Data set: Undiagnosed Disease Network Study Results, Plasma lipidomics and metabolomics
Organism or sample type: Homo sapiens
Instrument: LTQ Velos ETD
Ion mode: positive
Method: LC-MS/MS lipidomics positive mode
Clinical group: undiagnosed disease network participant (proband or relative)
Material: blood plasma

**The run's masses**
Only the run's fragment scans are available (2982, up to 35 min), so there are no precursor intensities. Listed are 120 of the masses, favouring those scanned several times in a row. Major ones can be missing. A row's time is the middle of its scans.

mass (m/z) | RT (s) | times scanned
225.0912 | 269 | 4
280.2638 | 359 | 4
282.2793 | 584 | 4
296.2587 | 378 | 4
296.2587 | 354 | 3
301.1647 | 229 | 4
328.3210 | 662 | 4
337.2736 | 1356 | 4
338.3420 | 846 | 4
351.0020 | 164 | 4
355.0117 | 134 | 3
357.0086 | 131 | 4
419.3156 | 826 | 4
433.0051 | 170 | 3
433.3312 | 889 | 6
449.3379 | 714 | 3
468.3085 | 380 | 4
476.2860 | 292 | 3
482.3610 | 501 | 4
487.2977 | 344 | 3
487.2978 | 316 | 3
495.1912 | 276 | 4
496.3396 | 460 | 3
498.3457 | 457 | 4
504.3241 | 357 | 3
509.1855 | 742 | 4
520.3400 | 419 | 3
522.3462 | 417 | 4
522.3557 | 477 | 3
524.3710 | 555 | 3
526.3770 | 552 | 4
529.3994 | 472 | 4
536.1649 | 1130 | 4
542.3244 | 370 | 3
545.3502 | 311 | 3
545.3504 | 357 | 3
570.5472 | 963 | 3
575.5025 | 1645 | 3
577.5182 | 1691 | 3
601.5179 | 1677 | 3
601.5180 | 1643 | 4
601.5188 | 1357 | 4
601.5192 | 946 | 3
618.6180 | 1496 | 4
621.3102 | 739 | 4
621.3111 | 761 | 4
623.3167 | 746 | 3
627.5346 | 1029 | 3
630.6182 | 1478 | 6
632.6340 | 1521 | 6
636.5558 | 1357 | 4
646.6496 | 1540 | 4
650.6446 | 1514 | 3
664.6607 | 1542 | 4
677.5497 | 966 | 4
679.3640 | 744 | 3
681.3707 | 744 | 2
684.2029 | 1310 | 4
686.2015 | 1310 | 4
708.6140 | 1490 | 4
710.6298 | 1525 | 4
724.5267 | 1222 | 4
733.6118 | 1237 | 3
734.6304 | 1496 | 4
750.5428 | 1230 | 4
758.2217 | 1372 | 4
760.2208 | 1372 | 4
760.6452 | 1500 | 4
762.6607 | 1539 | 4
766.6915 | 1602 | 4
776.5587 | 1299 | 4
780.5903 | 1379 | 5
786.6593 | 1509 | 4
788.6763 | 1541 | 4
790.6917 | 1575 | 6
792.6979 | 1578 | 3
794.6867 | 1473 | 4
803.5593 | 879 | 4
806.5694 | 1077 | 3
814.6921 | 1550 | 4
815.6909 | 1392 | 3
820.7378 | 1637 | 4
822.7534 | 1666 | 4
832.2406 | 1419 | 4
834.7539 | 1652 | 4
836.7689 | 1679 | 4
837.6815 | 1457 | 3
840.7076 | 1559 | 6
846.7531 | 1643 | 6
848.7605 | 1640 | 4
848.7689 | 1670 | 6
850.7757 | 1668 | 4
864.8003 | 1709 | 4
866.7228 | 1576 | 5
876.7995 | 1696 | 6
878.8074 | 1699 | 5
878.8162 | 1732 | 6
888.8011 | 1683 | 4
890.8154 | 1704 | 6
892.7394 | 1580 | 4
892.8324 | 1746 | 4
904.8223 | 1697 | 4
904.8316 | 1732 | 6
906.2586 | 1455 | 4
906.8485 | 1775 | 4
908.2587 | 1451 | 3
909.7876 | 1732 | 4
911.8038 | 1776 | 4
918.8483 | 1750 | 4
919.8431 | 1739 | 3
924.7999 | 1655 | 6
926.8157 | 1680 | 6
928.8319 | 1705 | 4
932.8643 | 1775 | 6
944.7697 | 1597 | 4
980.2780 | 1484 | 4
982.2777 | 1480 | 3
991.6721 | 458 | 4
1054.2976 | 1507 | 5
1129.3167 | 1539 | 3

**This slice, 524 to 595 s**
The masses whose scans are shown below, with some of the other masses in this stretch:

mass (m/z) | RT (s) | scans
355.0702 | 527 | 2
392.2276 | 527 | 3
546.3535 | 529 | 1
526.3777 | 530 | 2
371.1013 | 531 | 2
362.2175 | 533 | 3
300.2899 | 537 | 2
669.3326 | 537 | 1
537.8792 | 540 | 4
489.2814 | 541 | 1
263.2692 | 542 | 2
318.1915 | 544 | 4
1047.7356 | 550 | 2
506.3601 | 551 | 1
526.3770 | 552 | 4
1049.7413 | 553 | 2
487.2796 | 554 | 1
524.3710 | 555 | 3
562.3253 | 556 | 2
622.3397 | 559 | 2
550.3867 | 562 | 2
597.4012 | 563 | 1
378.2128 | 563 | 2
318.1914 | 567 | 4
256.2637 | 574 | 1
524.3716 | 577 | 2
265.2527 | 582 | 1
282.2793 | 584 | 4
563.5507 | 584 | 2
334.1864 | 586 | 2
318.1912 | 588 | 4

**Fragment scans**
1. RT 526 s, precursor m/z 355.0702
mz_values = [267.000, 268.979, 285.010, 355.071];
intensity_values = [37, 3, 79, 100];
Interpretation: Likely siloxane background ion.

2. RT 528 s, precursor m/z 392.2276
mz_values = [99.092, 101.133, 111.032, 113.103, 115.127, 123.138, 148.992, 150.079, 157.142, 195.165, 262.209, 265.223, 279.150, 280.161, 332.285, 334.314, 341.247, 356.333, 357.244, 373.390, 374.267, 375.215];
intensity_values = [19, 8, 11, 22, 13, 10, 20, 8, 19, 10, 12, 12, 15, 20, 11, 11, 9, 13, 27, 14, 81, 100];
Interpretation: Tentative composition C18H34NO8+. This scan alone may not settle the call.

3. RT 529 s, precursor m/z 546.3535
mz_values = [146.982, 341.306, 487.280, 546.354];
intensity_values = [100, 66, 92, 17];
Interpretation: Probably LPC 18:0, C26H54NO7P, as [M+Na]+.
Peak assignments:
m/z 546.354 precursor
m/z 487.280 C23H45NaO7P+
m/z 341.306 C21H41O3+
m/z 146.982 C2H5NaO4P+

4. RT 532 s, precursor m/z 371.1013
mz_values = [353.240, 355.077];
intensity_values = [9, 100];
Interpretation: Likely siloxane background ion. This scan alone may not settle the call.

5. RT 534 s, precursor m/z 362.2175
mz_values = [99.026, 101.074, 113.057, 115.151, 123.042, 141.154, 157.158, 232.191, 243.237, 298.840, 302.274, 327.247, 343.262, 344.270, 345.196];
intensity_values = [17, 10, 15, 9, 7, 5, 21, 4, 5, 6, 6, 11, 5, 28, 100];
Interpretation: Ion formula C17H32NO7+; adduct and structure open. This scan alone may not settle the call.

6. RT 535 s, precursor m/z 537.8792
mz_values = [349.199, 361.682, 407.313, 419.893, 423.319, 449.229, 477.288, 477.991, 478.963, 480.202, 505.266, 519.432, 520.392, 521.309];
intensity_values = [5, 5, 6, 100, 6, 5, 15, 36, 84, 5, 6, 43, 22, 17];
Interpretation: Likely inorganic or metal-containing ion. This scan alone may not settle the call.

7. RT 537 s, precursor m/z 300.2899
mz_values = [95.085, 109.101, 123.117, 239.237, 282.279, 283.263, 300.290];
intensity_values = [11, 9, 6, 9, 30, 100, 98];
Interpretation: [M+H]+ of C18H37NO2; probably Palmitoylethanolamide, CCCCCCCCCCCCCCCC(=O)NCCO or a near isomer.
Peak assignments:
m/z 300.290 precursor
m/z 283.263 C18H35O2+
m/z 282.279 C18H36NO+
m/z 239.237 C16H31O+
m/z 123.117 C9H15+
m/z 109.101 C8H13+
m/z 95.085 C7H11+

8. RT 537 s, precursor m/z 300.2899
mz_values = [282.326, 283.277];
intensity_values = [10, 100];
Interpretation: Ion formula C18H38NO2+; adduct and structure open. This scan alone may not settle the call. Much of the strong signal is not assigned to this ion.

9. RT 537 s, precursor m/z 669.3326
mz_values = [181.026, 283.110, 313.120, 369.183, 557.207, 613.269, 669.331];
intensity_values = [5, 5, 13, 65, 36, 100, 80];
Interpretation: Precursor loses C4H8 to 613.269. Tentative formulas, best first: C41H46N2NaO5+, score 0.14.

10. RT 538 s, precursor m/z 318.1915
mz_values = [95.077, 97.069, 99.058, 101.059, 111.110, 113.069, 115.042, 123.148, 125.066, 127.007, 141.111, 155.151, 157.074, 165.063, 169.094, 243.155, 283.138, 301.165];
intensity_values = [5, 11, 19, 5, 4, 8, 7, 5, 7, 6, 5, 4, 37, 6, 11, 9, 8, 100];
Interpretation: Ion formula C15H28NO6+; adduct and structure open. This scan alone may not settle the call.
Peak assignments:
m/z 301.165 C15H25O6+
m/z 101.059 C5H9O2+

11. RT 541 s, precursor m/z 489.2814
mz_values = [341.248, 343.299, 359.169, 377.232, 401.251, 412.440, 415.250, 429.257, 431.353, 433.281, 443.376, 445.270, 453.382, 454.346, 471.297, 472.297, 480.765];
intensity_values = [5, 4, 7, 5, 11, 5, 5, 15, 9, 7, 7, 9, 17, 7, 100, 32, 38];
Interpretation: Tentative composition C26H42NaO7+. This scan alone may not settle the call.

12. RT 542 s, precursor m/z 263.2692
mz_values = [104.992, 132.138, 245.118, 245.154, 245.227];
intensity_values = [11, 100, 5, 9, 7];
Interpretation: Tentative composition C14H35N2O2+.
Peak assignments:
m/z 132.138 C7H18NO+

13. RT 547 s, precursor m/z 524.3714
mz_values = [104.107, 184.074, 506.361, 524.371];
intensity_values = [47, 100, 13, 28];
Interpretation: Lipid: LPC 18:0 (C26H54NO7P, [M+H]+).
Peak assignments:
m/z 524.371 precursor
m/z 506.361 C26H53NO6P+
m/z 184.074 C5H15NO4P+
m/z 104.107 C5H14NO+

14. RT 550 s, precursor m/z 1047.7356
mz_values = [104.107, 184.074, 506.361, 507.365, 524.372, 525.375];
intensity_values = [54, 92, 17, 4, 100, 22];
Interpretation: Comes out with scan 13, and together they fit one molecule, C26H54NO7P, as [M+H]+ there and [2M+H]+ here. So this ion is probably C52H109N2O14P2+.
Peak assignments:
m/z 184.074 C5H15NO4P+
m/z 104.107 C5H14NO+

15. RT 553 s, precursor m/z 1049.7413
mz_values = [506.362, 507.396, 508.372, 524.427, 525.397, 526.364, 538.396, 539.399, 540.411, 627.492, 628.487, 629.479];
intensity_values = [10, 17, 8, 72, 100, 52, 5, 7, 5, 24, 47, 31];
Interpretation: Ion formula C52H109N2O14P2+; adduct and structure open. What was isolated is the M+2 isotope of that ion.

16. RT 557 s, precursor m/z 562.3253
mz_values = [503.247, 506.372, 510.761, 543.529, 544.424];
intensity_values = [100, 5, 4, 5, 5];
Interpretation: Appears at about the same time as scan 13, and together they fit one molecule, C26H54NO7P, as [M+H]+ there and [M+K]+ here. So this ion is probably C26H54KNO7P+.

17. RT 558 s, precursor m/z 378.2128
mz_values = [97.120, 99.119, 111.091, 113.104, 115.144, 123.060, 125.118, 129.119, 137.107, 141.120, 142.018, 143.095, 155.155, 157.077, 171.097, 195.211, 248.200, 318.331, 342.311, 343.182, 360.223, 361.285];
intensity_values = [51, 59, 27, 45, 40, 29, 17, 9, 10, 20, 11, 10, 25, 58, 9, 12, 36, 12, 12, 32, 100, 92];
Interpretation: Small ions: 137.107 C8H13N2+, 111.091 C6H11N2+.

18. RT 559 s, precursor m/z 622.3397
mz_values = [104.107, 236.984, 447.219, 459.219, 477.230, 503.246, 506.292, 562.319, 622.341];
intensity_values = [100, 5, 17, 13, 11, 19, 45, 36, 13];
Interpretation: Precursor loses C2H4O2 to 562.319. Small ions: 104.107 C5H14NO+. Commonly read as 104.107 (choline), though other structures fit.

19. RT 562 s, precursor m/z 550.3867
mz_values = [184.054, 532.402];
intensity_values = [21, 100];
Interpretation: Ion formula C28H57NO7P+; adduct and structure open. This scan alone may not settle the call. Much of the strong signal is not assigned to this ion.

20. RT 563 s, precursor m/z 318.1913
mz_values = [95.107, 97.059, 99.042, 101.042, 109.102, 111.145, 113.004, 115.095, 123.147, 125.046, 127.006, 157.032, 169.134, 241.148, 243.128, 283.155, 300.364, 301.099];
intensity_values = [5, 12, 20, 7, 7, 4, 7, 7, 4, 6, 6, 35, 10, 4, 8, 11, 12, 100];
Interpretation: Ion formula C15H28NO6+; adduct and structure open. This scan alone may not settle the call. Much of the strong signal is not assigned to this ion.

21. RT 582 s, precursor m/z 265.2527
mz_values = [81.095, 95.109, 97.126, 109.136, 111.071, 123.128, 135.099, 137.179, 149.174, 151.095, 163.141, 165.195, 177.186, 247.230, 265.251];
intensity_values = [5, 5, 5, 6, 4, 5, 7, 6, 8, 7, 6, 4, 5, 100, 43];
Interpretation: Tentative composition C18H33O+. This scan alone may not settle the call. Much of the strong signal is not assigned to this ion.

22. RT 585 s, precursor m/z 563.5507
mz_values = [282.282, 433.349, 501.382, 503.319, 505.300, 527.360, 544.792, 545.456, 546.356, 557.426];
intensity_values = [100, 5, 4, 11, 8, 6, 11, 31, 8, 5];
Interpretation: Tentative composition C36H71N2O2+. This scan alone may not settle the call.

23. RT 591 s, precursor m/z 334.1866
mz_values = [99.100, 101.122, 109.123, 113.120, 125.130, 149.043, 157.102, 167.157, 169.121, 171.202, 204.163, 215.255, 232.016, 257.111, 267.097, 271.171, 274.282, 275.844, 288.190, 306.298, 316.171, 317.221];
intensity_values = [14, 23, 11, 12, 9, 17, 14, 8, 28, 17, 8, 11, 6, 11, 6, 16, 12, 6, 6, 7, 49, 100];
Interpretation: Tentative composition C15H28NO7+. This scan alone may not settle the call.

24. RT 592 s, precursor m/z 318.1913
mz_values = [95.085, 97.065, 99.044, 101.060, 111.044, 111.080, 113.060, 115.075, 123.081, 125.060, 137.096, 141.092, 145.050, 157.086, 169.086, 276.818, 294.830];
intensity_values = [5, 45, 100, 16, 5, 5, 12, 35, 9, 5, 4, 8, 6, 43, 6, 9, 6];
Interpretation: C15H28NO6+; most likely C15H24O6 as [M+NH4]+. No structure assigned.
Structure candidates for C15H24O6 [M+NH4]+, most likely first:
11% CC=COC1C(C2COC(C)(C)O2)OC2OC(C)(C)OC21
89% none of these
Peak assignments:
m/z 169.086 C9H13O3+
m/z 157.086 C8H13O3+
m/z 145.050 C6H9O4+
m/z 141.092 C8H13O2+
m/z 137.096 C9H13O+
m/z 125.060 C7H9O2+
m/z 123.081 C8H11O+
m/z 115.075 C6H11O2+
m/z 113.060 C6H9O2+
m/z 111.080 C7H11O+
m/z 111.044 C6H7O2+
m/z 101.060 C5H9O2+
m/z 99.044 C5H7O2+
m/z 97.065 C6H9O+
m/z 95.085 C7H11+

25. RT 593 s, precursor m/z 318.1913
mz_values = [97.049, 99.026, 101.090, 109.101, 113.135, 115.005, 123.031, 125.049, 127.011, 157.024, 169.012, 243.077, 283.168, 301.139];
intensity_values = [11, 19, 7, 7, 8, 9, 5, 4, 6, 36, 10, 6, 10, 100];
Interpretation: Ion formula C15H28NO6+; adduct and structure open. This scan alone may not settle the call. Much of the strong signal is not assigned to this ion.

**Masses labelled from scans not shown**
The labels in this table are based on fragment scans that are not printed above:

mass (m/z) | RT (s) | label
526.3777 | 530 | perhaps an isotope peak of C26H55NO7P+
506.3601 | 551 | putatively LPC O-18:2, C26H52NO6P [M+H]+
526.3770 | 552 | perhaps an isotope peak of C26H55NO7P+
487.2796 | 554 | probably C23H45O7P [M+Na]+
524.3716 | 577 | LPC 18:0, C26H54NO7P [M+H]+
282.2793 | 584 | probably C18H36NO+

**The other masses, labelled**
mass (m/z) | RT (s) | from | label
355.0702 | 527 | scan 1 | probably a siloxane background ion
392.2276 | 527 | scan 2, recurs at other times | tentatively C18H34NO8+ (perhaps background, or a peak's tail)
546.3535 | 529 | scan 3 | likely LPC 18:0, C26H54NO7P [M+Na]+
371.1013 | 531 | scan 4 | probably a siloxane background ion
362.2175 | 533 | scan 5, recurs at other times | probably C17H32NO7+ (perhaps background, or a peak's tail)
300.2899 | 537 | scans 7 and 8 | likely Palmitoylethanolamide or an isomer, C18H37NO2 [M+H]+
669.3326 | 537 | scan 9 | no label
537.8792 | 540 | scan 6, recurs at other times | probably an inorganic or metal-containing ion (perhaps background, or a peak's tail)
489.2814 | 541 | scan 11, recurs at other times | tentatively C26H42NaO7+ (perhaps background, or a peak's tail)
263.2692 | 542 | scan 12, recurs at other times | tentatively C14H35N2O2+ (perhaps background, or a peak's tail)
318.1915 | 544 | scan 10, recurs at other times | probably C15H28NO6+ (perhaps background, or a peak's tail)
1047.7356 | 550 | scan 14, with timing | probably [2M+H]+ of the molecule that gives 524.3710 (LPC 18:0)
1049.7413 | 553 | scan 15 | perhaps an isotope peak of C52H109N2O14P2+
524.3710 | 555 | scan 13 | LPC 18:0, C26H54NO7P [M+H]+
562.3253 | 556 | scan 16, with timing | probably [M+K]+ of the molecule that gives 524.3710 (LPC 18:0)
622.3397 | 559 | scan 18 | no label
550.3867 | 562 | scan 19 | probably C28H57NO7P+ (the spectrum may be mixed)
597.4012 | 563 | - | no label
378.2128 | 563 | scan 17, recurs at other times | no label (perhaps background, or a peak's tail)
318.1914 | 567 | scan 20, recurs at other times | probably C15H28NO6+ (the spectrum may be mixed) (perhaps background, or a peak's tail)
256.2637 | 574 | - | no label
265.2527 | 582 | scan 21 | tentatively C18H33O+ (the spectrum may be mixed)
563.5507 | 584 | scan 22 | tentatively C36H71N2O2+
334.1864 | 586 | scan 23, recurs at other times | tentatively C15H28NO7+ (perhaps background, or a peak's tail)
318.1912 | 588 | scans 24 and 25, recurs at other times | probably C15H24O6 [M+NH4]+ (perhaps background, or a peak's tail)

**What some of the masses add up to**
- At 555 s, 3 masses probably come from one molecule, LPC 18:0 (C26H54NO7P): 524.3710 [M+H]+, 562.3253 [M+K]+ and 1047.7356 [2M+H]+.